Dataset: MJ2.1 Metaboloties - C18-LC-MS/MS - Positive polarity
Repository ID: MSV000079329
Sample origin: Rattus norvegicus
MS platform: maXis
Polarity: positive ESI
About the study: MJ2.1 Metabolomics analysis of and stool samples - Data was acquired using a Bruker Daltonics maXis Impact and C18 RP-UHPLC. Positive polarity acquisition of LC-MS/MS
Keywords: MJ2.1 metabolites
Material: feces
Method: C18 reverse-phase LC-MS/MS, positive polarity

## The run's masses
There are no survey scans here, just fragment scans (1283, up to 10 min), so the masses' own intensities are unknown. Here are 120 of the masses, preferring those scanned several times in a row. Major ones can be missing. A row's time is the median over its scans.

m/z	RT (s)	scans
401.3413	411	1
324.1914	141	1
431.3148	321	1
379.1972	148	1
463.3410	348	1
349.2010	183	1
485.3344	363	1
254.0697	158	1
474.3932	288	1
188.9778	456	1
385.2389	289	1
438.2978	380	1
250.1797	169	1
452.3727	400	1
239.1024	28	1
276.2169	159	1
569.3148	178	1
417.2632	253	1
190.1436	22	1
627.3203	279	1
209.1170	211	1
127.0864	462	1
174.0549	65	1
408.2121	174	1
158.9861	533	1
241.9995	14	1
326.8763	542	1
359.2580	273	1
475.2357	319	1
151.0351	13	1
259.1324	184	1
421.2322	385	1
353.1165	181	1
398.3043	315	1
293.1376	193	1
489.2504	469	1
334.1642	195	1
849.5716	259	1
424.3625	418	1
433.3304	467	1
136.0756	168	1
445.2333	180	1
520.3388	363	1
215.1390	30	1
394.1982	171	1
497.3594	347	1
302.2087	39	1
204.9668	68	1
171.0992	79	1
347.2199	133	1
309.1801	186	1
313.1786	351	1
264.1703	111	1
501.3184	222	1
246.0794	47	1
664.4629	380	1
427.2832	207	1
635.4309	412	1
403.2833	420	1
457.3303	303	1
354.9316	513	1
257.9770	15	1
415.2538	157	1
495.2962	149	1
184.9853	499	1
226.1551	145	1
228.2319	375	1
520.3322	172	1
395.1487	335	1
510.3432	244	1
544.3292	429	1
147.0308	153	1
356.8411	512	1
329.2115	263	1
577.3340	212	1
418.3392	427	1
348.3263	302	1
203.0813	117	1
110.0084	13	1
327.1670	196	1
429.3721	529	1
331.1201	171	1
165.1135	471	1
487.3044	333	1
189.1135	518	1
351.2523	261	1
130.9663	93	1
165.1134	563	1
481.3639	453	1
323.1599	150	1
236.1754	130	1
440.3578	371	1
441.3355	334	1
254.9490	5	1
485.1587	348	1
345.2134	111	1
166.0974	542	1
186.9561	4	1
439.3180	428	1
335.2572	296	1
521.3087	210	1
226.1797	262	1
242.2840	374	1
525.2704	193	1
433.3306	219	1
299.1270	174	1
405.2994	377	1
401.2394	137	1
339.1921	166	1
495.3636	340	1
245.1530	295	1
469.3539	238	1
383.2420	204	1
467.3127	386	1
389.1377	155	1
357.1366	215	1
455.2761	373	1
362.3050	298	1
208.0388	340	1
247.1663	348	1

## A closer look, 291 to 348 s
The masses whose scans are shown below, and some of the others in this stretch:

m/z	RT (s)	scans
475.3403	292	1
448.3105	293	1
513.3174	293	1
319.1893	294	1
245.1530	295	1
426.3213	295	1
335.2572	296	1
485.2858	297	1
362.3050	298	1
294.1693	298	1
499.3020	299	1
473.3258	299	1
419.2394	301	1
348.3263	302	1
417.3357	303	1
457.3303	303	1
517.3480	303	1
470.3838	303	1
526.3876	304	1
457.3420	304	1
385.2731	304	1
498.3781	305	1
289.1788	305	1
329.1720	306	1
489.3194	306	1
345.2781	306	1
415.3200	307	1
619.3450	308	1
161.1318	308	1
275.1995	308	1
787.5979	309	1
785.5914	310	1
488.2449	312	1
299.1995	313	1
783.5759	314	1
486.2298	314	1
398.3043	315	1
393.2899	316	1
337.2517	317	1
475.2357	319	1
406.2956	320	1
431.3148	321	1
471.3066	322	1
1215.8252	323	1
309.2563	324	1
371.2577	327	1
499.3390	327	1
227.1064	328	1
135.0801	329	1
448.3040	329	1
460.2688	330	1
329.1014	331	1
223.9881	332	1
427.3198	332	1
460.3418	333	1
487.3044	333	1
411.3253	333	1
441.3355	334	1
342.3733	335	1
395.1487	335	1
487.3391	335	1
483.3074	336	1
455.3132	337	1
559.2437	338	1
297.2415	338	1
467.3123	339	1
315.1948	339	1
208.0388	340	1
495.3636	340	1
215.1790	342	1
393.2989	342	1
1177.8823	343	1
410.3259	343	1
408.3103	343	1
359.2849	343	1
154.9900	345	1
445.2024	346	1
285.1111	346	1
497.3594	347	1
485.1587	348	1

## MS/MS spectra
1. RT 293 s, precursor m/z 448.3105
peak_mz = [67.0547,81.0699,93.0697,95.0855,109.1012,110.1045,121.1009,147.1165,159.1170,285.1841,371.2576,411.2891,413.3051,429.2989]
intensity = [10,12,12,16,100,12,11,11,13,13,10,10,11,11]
Fragments with one fitting formula: 159.1170 C12H15+, 147.1165 C11H15+, 121.1009 C9H13+, 109.1012 C8H13+, 95.0855 C7H11+, 93.0697 C7H9+, 81.0699 C6H9+, 67.0547 C5H7+.

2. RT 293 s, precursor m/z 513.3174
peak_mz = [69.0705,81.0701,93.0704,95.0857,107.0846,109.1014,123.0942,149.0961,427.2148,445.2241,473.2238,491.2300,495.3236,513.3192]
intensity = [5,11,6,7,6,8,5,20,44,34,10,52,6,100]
Fragments with one fitting formula: 149.0961 C10H13O+, 109.1014 C8H13+, 95.0857 C7H11+, 93.0704 C7H9+, 81.0701 C6H9+, 69.0705 C5H9+.

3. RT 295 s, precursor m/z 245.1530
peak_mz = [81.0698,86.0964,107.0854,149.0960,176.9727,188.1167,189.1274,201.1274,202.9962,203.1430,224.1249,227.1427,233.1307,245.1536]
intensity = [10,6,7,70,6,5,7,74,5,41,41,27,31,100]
The ion is C16H21O2+. Confidence 1.00. Likely class: Benzopyrans.
Peak formulas, by exact mass:
81.0698 = C6H9+
107.0854 = C8H11+
149.0960 = C10H13O+ (C6H8O lost)
189.1274 = C13H17O+ (C3H4O lost)
201.1274 = C14H17O+ (C2H4O lost)
203.1430 = C14H19O+ (C2H2O lost)
227.1427 = C16H19O+ (H2O lost)
245.1536 = C16H21O2+ (precursor)

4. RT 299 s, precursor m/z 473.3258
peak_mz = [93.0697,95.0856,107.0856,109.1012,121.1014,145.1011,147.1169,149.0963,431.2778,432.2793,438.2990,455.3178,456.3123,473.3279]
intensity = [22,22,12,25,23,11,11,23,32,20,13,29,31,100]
The ion is C29H45O5+. Confidence 0.97.
Peak formulas, by exact mass:
93.0697 = C7H9+
95.0856 = C7H11+
107.0856 = C8H11+
109.1012 = C8H13+
121.1014 = C9H13+
145.1011 = C11H13+
147.1169 = C11H15+
149.0963 = C10H13O+
431.2778 = C26H39O5+ (C3H6 lost)
473.3279 = C29H45O5+ (precursor)

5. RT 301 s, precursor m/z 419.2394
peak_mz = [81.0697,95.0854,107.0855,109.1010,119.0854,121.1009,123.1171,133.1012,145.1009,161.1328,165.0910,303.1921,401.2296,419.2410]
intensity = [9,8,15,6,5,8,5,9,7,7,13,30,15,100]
Likely formula C22H36O6 ([M+Na]+, ion C22H36NaO6+). Confidence 0.93.
Peak formulas, by exact mass:
81.0697 = C6H9+
95.0854 = C7H11+
107.0855 = C8H11+
109.1010 = C8H13+
119.0854 = C9H11+
121.1009 = C9H13+
123.1171 = C9H15+
133.1012 = C10H13+
145.1009 = C11H13+
161.1328 = C12H17+
165.0910 = C10H13O2+
303.1921 = C17H28NaO3+
401.2296 = C22H34NaO5+ (H2O lost)
419.2410 = C22H36NaO6+ (precursor)

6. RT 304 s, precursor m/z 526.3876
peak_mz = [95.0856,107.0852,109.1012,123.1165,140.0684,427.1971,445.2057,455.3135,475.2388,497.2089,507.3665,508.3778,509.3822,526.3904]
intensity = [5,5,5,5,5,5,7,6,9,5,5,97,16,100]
Formula candidates: C26H57NO7P+, score 0.32. Mass differences fit H2O to 508.3778. Fragments with one fitting formula: 123.1165 C9H15+, 109.1012 C8H13+, 107.0852 C8H11+.

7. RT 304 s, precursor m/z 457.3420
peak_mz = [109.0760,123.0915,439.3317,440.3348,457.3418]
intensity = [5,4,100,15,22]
Likely formula C28H44N2O3 ([M+H]+, ion C28H45N2O3+). Confidence 0.91.
Peak formulas, by exact mass:
109.0760 = C6H9N2+
123.0915 = C7H11N2+
439.3317 = C28H43N2O2+ (H2O lost)
457.3418 = C28H45N2O3+ (precursor)

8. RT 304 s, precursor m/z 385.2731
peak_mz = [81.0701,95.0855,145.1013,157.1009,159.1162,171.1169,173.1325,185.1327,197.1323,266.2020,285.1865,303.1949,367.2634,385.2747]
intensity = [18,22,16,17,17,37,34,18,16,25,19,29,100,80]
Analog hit: cholic acid | CC(CCC(=O)O)C1CCC2C3C(O)CC4CC(O)CCC4(C)C3CC(O)C12C | [M+H-2H2O]+ | delta +12.0000 | +C. Ion formula C25H37O3+. The scaffold is a hypothesis.
Peak formulas, by exact mass:
145.1013 = C11H13+
157.1009 = C12H13+
159.1162 = C12H15+
171.1169 = C13H15+
173.1325 = C13H17+
185.1327 = C14H17+
197.1323 = C15H17+
266.2020 = C20H26+•
367.2634 = C25H35O2+ (H2O lost)
385.2747 = C25H37O3+ (precursor)

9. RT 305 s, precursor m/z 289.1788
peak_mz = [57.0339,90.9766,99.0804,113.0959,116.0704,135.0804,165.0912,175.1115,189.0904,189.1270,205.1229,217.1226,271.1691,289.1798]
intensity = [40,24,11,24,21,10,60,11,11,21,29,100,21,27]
Best ion formula, uncertain: C18H25O3+. Confidence 0.83.
Peak formulas, by exact mass:
57.0339 = C3H5O+
99.0804 = C6H11O+
113.0959 = C7H13O+
135.0804 = C9H11O+
165.0912 = C10H13O2+
175.1115 = C12H15O+
189.0904 = C12H13O2+
189.1270 = C13H17O+
205.1229 = C13H17O2+ (C5H8O lost)
217.1226 = C14H17O2+ (C4H8O lost)
271.1691 = C18H23O2+ (H2O lost)
289.1798 = C18H25O3+ (precursor)

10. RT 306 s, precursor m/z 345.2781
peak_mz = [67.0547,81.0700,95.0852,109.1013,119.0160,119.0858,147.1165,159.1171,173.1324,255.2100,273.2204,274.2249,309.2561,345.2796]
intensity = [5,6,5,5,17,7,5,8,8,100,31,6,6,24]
The ion is C23H37O2+. Confidence 1.00. Likely class: Steroids and steroid derivatives.
Peak formulas, by exact mass:
67.0547 = C5H7+
81.0700 = C6H9+
95.0852 = C7H11+
109.1013 = C8H13+
119.0858 = C9H11+
147.1165 = C11H15+
159.1171 = C12H15+
173.1324 = C13H17+
255.2100 = C19H27+ (C4H10O2 lost)
273.2204 = C19H29O+ (C4H8O lost)
345.2796 = C23H37O2+ (precursor)

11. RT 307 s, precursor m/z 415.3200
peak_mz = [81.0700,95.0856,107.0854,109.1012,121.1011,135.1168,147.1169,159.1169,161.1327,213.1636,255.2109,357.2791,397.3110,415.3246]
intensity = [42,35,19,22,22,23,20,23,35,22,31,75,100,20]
Level 3: related to the [M+H-H2O]+ ion of Methyl Deoxycholate, COC(=O)CCC(C)C1CCC2C3CCC4CC(O)CCC4(C)C3CC(O)C12C, with +C2H2 (+26.0157 Da). That gives C27H43O3+. The link is tentative.
Peak formulas, by exact mass:
81.0700 = C6H9+
95.0856 = C7H11+
107.0854 = C8H11+
109.1012 = C8H13+
121.1011 = C9H13+
135.1168 = C10H15+
147.1169 = C11H15+
159.1169 = C12H15+
161.1327 = C12H17+
213.1636 = C16H21+
255.2109 = C19H27+
357.2791 = C24H37O2+ (C3H6O lost)
397.3110 = C27H41O2+ (H2O lost)
415.3246 = C27H43O3+ (precursor)

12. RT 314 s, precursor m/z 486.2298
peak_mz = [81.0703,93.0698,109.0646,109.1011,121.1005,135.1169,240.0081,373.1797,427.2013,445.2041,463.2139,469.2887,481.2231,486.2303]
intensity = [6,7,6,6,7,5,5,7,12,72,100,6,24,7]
Fragments with one fitting formula: 135.1169 C10H15+, 121.1005 C9H13+, 109.1011 C8H13+, 109.0646 C7H9O+, 93.0698 C7H9+, 81.0703 C6H9+.

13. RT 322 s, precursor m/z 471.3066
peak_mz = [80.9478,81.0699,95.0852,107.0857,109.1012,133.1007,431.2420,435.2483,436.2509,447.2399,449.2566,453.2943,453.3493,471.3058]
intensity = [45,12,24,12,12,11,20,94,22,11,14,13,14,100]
Best ion formula, uncertain: C27H44NaO5+. Another ion of the same compound would help confirm this. Some main peaks are unassigned, so the spectrum may be mixed.

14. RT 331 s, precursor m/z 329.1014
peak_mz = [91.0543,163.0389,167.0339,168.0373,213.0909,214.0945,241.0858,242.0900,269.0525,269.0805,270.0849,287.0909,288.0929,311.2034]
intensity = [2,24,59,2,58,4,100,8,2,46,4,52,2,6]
[M+H]+ of C18H16O6, probably Alpinone 3-acetate, COc1cc(O)c2c(c1)OC(c1ccccc1)C(OC(C)=O)C2=O. Confidence 0.71. Likely class: Flavonoids.
Peak formulas, by exact mass:
163.0389 = C9H7O3+
167.0339 = C8H7O4+
213.0909 = C14H13O2+
241.0858 = C15H13O3+ (C3H4O3 lost)
269.0805 = C16H13O4+ (C2H4O2 lost)
287.0909 = C16H15O5+ (C2H2O lost)
Chance of each structure for C18H16O6 [M+H]+:
Alpinone 3-acetate, COc1cc(O)c2c(c1)OC(c1ccccc1)C(OC(C)=O)C2=O: 0.71
something else: 0.29

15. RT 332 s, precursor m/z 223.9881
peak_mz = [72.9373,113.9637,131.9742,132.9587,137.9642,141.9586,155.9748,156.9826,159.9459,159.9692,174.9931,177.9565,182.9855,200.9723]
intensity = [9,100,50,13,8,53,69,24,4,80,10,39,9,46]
Reads as inorganic or metal-containing ion. Confidence 0.80.

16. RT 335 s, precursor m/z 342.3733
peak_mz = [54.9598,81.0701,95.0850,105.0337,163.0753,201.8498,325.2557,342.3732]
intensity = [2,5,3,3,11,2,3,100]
Best ion formula, uncertain: C22H48NO+. This scan alone may not settle the call.

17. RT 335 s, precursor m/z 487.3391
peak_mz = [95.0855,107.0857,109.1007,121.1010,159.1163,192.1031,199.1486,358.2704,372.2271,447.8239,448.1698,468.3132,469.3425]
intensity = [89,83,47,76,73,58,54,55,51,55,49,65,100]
Best ion formula, uncertain: C28H48NaO5+. Another ion of the same compound would help confirm this. Confidence 0.53.
Peak formulas, by exact mass:
95.0855 = C7H11+
107.0857 = C8H11+
109.1007 = C8H13+
121.1010 = C9H13+
159.1163 = C12H15+
199.1486 = C15H19+
372.2271 = C21H33NaO4+•

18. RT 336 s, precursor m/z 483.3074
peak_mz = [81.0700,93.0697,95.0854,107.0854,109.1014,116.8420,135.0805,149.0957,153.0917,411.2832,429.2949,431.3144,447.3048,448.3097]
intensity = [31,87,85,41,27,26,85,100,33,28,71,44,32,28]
Fragments with one fitting formula: 153.0917 C9H13O2+, 135.0805 C9H11O+, 109.1014 C8H13+, 107.0854 C8H11+, 95.0854 C7H11+, 93.0697 C7H9+, 81.0700 C6H9+.

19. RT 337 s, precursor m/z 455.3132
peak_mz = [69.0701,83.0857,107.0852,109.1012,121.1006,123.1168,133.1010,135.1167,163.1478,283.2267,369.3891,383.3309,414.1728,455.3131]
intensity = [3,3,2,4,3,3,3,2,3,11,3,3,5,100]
Best ion formula, uncertain: C27H44NaO4+. This scan alone may not settle the call. Confidence 0.82.
Peak formulas, by exact mass:
69.0701 = C5H9+
83.0857 = C6H11+
107.0852 = C8H11+
109.1012 = C8H13+
121.1006 = C9H13+
123.1168 = C9H15+
133.1010 = C10H13+
135.1167 = C10H15+
163.1478 = C12H19+
283.2267 = C17H31O3+
455.3131 = C27H44NaO4+ (precursor)

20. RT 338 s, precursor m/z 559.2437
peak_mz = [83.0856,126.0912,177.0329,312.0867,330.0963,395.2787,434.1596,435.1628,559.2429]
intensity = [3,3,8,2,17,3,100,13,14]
Formula candidates: C27H40N2NaO7S+, score 0.27.

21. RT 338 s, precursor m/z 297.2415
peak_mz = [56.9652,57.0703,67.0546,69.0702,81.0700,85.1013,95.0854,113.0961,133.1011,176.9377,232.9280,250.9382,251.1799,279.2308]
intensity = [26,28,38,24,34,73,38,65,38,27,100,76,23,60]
The ion is C18H33O3+. Confidence 0.97.
Peak formulas, by exact mass:
57.0703 = C4H9+
67.0546 = C5H7+
69.0702 = C5H9+
81.0700 = C6H9+
85.1013 = C6H13+
95.0854 = C7H11+
113.0961 = C7H13O+
133.1011 = C10H13+
279.2308 = C18H31O2+ (H2O lost)

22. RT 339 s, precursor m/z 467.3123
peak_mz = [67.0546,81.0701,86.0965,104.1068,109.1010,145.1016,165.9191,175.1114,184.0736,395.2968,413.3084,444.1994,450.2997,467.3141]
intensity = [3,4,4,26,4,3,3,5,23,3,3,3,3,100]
Fragments with one fitting formula: 145.1016 C11H13+, 109.1010 C8H13+, 104.1068 C5H14NO+, 86.0965 C5H12N+, 81.0701 C6H9+, 67.0546 C5H7+. Often a marker: 104.1068 (choline); isomers are possible.

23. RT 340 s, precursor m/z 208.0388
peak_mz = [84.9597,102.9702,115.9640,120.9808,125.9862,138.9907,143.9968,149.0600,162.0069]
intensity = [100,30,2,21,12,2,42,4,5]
Likely calcium adduct ion: CaC7H10N3O2+. Confidence 0.80.

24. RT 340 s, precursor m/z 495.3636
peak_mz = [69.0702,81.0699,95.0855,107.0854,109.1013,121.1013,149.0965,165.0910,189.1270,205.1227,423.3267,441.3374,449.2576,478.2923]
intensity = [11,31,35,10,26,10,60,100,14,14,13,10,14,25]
Formula candidates: C24H51N2O8+, score 0.34. Fragments with one fitting formula: 149.0965 C10H13O+, 121.1013 C9H13+, 109.1013 C8H13+, 107.0854 C8H11+, 95.0855 C7H11+, 81.0699 C6H9+, 69.0702 C5H9+.

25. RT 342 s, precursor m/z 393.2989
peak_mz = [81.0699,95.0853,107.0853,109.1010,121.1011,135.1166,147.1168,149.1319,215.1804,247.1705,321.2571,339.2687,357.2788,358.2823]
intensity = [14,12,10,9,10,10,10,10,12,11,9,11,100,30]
Likely formula C24H40O4 ([M+H]+, ion C24H41O4+). Confidence 0.92. Likely class: Steroids and steroid derivatives.
Peak formulas, by exact mass:
81.0699 = C6H9+
95.0853 = C7H11+
107.0853 = C8H11+
109.1010 = C8H13+
121.1011 = C9H13+
135.1166 = C10H15+
147.1168 = C11H15+
149.1319 = C11H17+
215.1804 = C16H23+
321.2571 = C24H33+
339.2687 = C24H35O+ (3 H2O lost)
357.2788 = C24H37O2+ (2 H2O lost)
Chance of each structure:
Hyodeoxycholic acid, CC(CCC(=O)O)C1CCC2C3CC(O)C4CC(O)CCC4(C)C3CCC12C as [M+H]+: 0.07
1beta,3alpha-Dihydroxy-5beta-cholan-24-oic Acid, CC(CCC(=O)O)C1CCC2C3CCC4CC(O)CC(O)C4(C)C3CCC12C as [M+H]+: 0.06
Deoxycholic acid, CC(CCC(=O)O)C1CCC2C3CCC4CC(O)CCC4(C)C3CC(O)C12C as [M+H]+: 0.06
CC(CCC(=O)O)C1CCC(C)C2C(O)CC3CC(O)CCC3(C)C2CC(O)C1 as [M+H-H2O]+: 0.06
CC(CCC(=O)O)C1CCC2C3CCC4CC(O)CCC4(C)C3C(O)CC12C as [M+H]+: 0.05
something else: 0.70

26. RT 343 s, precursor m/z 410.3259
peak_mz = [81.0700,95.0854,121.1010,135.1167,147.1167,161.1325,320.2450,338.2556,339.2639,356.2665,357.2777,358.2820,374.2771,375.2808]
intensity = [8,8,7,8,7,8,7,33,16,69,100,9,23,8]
Comes out with scan 25, and the two masses fit one molecule, C24H40O4, as [M+H]+ there and [M+NH4]+ here. [M+NH4]+ of C24H40O4; probably Deoxycholic acid, CC(CCC(=O)O)C1CCC2C3CCC4CC(O)CCC4(C)C3CC(O)C12C or a near isomer. Some main peaks are unassigned, so the spectrum may be mixed.

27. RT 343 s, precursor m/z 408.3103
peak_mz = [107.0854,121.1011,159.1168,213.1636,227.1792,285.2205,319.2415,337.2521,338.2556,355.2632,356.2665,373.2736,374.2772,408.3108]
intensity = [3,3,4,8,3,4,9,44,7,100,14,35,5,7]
Tentatively 7alpha-hydroxy-3-oxo-5beta-cholan-24-oate, CC(CCC(=O)O)C1CCC2C3C(O)CC4CC(=O)CCC4(C)C3CCC12C or a related isomer (C24H38O4, [M+NH4]+). Confidence 0.68. Likely class: Steroids and steroid derivatives.
Peak formulas, by exact mass:
159.1168 = C12H15+
213.1636 = C16H21+
319.2415 = C24H31+
337.2521 = C24H33O+
355.2632 = C24H35O2+ (2 H2O + NH3 lost)
373.2736 = C24H37O3+ (H2O + NH3 lost)
408.3108 = C24H42NO4+ (precursor)

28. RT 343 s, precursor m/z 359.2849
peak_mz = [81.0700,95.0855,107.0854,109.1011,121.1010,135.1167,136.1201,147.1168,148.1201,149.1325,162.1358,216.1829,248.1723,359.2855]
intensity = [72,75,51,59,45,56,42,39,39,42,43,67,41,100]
Fragments with one fitting formula: 149.1325 C11H17+, 147.1168 C11H15+, 135.1167 C10H15+, 121.1010 C9H13+, 109.1011 C8H13+, 107.0854 C8H11+, 95.0855 C7H11+, 81.0700 C6H9+.

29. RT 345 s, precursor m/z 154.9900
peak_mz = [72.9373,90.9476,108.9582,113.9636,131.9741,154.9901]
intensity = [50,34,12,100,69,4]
Reads as inorganic or metal-containing ion. Confidence 0.80.

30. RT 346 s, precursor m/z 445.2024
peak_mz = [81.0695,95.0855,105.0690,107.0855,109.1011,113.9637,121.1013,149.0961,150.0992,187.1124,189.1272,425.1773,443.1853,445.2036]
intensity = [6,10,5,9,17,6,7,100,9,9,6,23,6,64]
Formula candidates: C16H33N2O12+, score 0.25. Fragments with one fitting formula: 149.0961 C10H13O+, 121.1013 C9H13+, 109.1011 C8H13+, 107.0855 C8H11+, 95.0855 C7H11+, 81.0695 C6H9+.

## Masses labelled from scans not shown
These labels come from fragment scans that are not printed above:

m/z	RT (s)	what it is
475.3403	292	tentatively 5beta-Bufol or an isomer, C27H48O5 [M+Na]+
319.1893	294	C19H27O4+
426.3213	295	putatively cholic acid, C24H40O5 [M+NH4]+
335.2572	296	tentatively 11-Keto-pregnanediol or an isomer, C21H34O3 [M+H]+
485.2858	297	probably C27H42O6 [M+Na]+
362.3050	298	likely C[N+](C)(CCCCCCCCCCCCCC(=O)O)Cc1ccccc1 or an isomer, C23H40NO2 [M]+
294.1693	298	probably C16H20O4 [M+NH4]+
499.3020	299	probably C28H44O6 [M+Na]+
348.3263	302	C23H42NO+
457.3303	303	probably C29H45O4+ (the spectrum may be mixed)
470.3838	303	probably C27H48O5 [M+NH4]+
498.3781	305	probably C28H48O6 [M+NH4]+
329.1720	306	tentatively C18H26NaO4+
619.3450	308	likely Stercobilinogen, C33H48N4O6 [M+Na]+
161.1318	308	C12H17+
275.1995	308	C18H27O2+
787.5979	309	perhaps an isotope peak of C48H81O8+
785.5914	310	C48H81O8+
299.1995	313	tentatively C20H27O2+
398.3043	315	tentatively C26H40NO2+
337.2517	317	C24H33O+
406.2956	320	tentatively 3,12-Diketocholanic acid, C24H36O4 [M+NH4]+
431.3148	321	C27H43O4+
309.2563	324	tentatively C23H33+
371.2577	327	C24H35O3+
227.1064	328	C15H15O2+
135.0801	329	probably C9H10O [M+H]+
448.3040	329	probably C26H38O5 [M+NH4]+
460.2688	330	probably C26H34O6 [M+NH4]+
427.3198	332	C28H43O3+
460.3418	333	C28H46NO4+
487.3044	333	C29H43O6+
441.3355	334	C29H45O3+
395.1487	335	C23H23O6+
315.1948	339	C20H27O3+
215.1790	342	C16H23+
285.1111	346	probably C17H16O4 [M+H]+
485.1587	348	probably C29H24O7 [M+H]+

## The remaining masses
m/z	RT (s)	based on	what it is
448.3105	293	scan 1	unknown
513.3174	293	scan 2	unknown
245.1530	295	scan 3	C16H21O2+
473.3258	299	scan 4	C29H45O5+
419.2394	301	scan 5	probably C22H36O6 [M+Na]+
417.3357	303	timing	probably [M+H-2H2O]+ of the molecule that gives 470.3838 (C27H48O5)
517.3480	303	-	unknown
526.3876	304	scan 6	unknown
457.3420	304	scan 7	probably C28H44N2O3 [M+H]+
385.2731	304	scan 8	C25H37O3+
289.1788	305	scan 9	tentatively C18H25O3+
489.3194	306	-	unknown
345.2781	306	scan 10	C23H37O2+
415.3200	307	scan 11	C27H43O3+
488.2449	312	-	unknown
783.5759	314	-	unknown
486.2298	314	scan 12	unknown
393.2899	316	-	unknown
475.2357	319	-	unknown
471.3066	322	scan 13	tentatively C27H44NaO5+ (the spectrum may be mixed)
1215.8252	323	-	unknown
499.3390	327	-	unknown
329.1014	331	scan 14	likely Alpinone 3-acetate, C18H16O6 [M+H]+
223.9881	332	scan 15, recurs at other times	probably an inorganic or metal-containing ion (perhaps background, or a peak's tail)
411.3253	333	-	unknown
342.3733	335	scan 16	tentatively C22H48NO+
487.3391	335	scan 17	tentatively C28H48NaO5+
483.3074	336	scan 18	unknown
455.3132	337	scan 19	tentatively C27H44NaO4+
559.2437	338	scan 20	unknown
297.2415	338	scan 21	C18H33O3+
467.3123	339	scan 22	unknown
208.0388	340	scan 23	probably a calcium adduct ion
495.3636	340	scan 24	unknown
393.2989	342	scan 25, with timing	probably [M+H]+ of the molecule that gives 410.3259 (likely Deoxycholic acid or an isomer)
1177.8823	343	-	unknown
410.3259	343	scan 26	likely Deoxycholic acid or an isomer, C24H40O4 [M+NH4]+ (the spectrum may be mixed)
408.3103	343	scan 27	tentatively 7alpha-hydroxy-3-oxo-5beta-cholan-24-oate or an isomer, C24H38O4 [M+NH4]+
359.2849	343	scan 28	unknown
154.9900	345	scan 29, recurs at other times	probably an inorganic or metal-containing ion (perhaps background, or a peak's tail)
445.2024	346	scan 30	unknown
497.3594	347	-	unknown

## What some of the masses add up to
- At 303 s, 2 masses probably come from one molecule, C27H48O5: 470.3838 [M+NH4]+ and 417.3357 [M+H-2H2O]+.
- At 343 s, 2 masses probably come from one molecule, likely Deoxycholic acid or an isomer (C24H40O4): 410.3259 [M+NH4]+ and 393.2989 [M+H]+.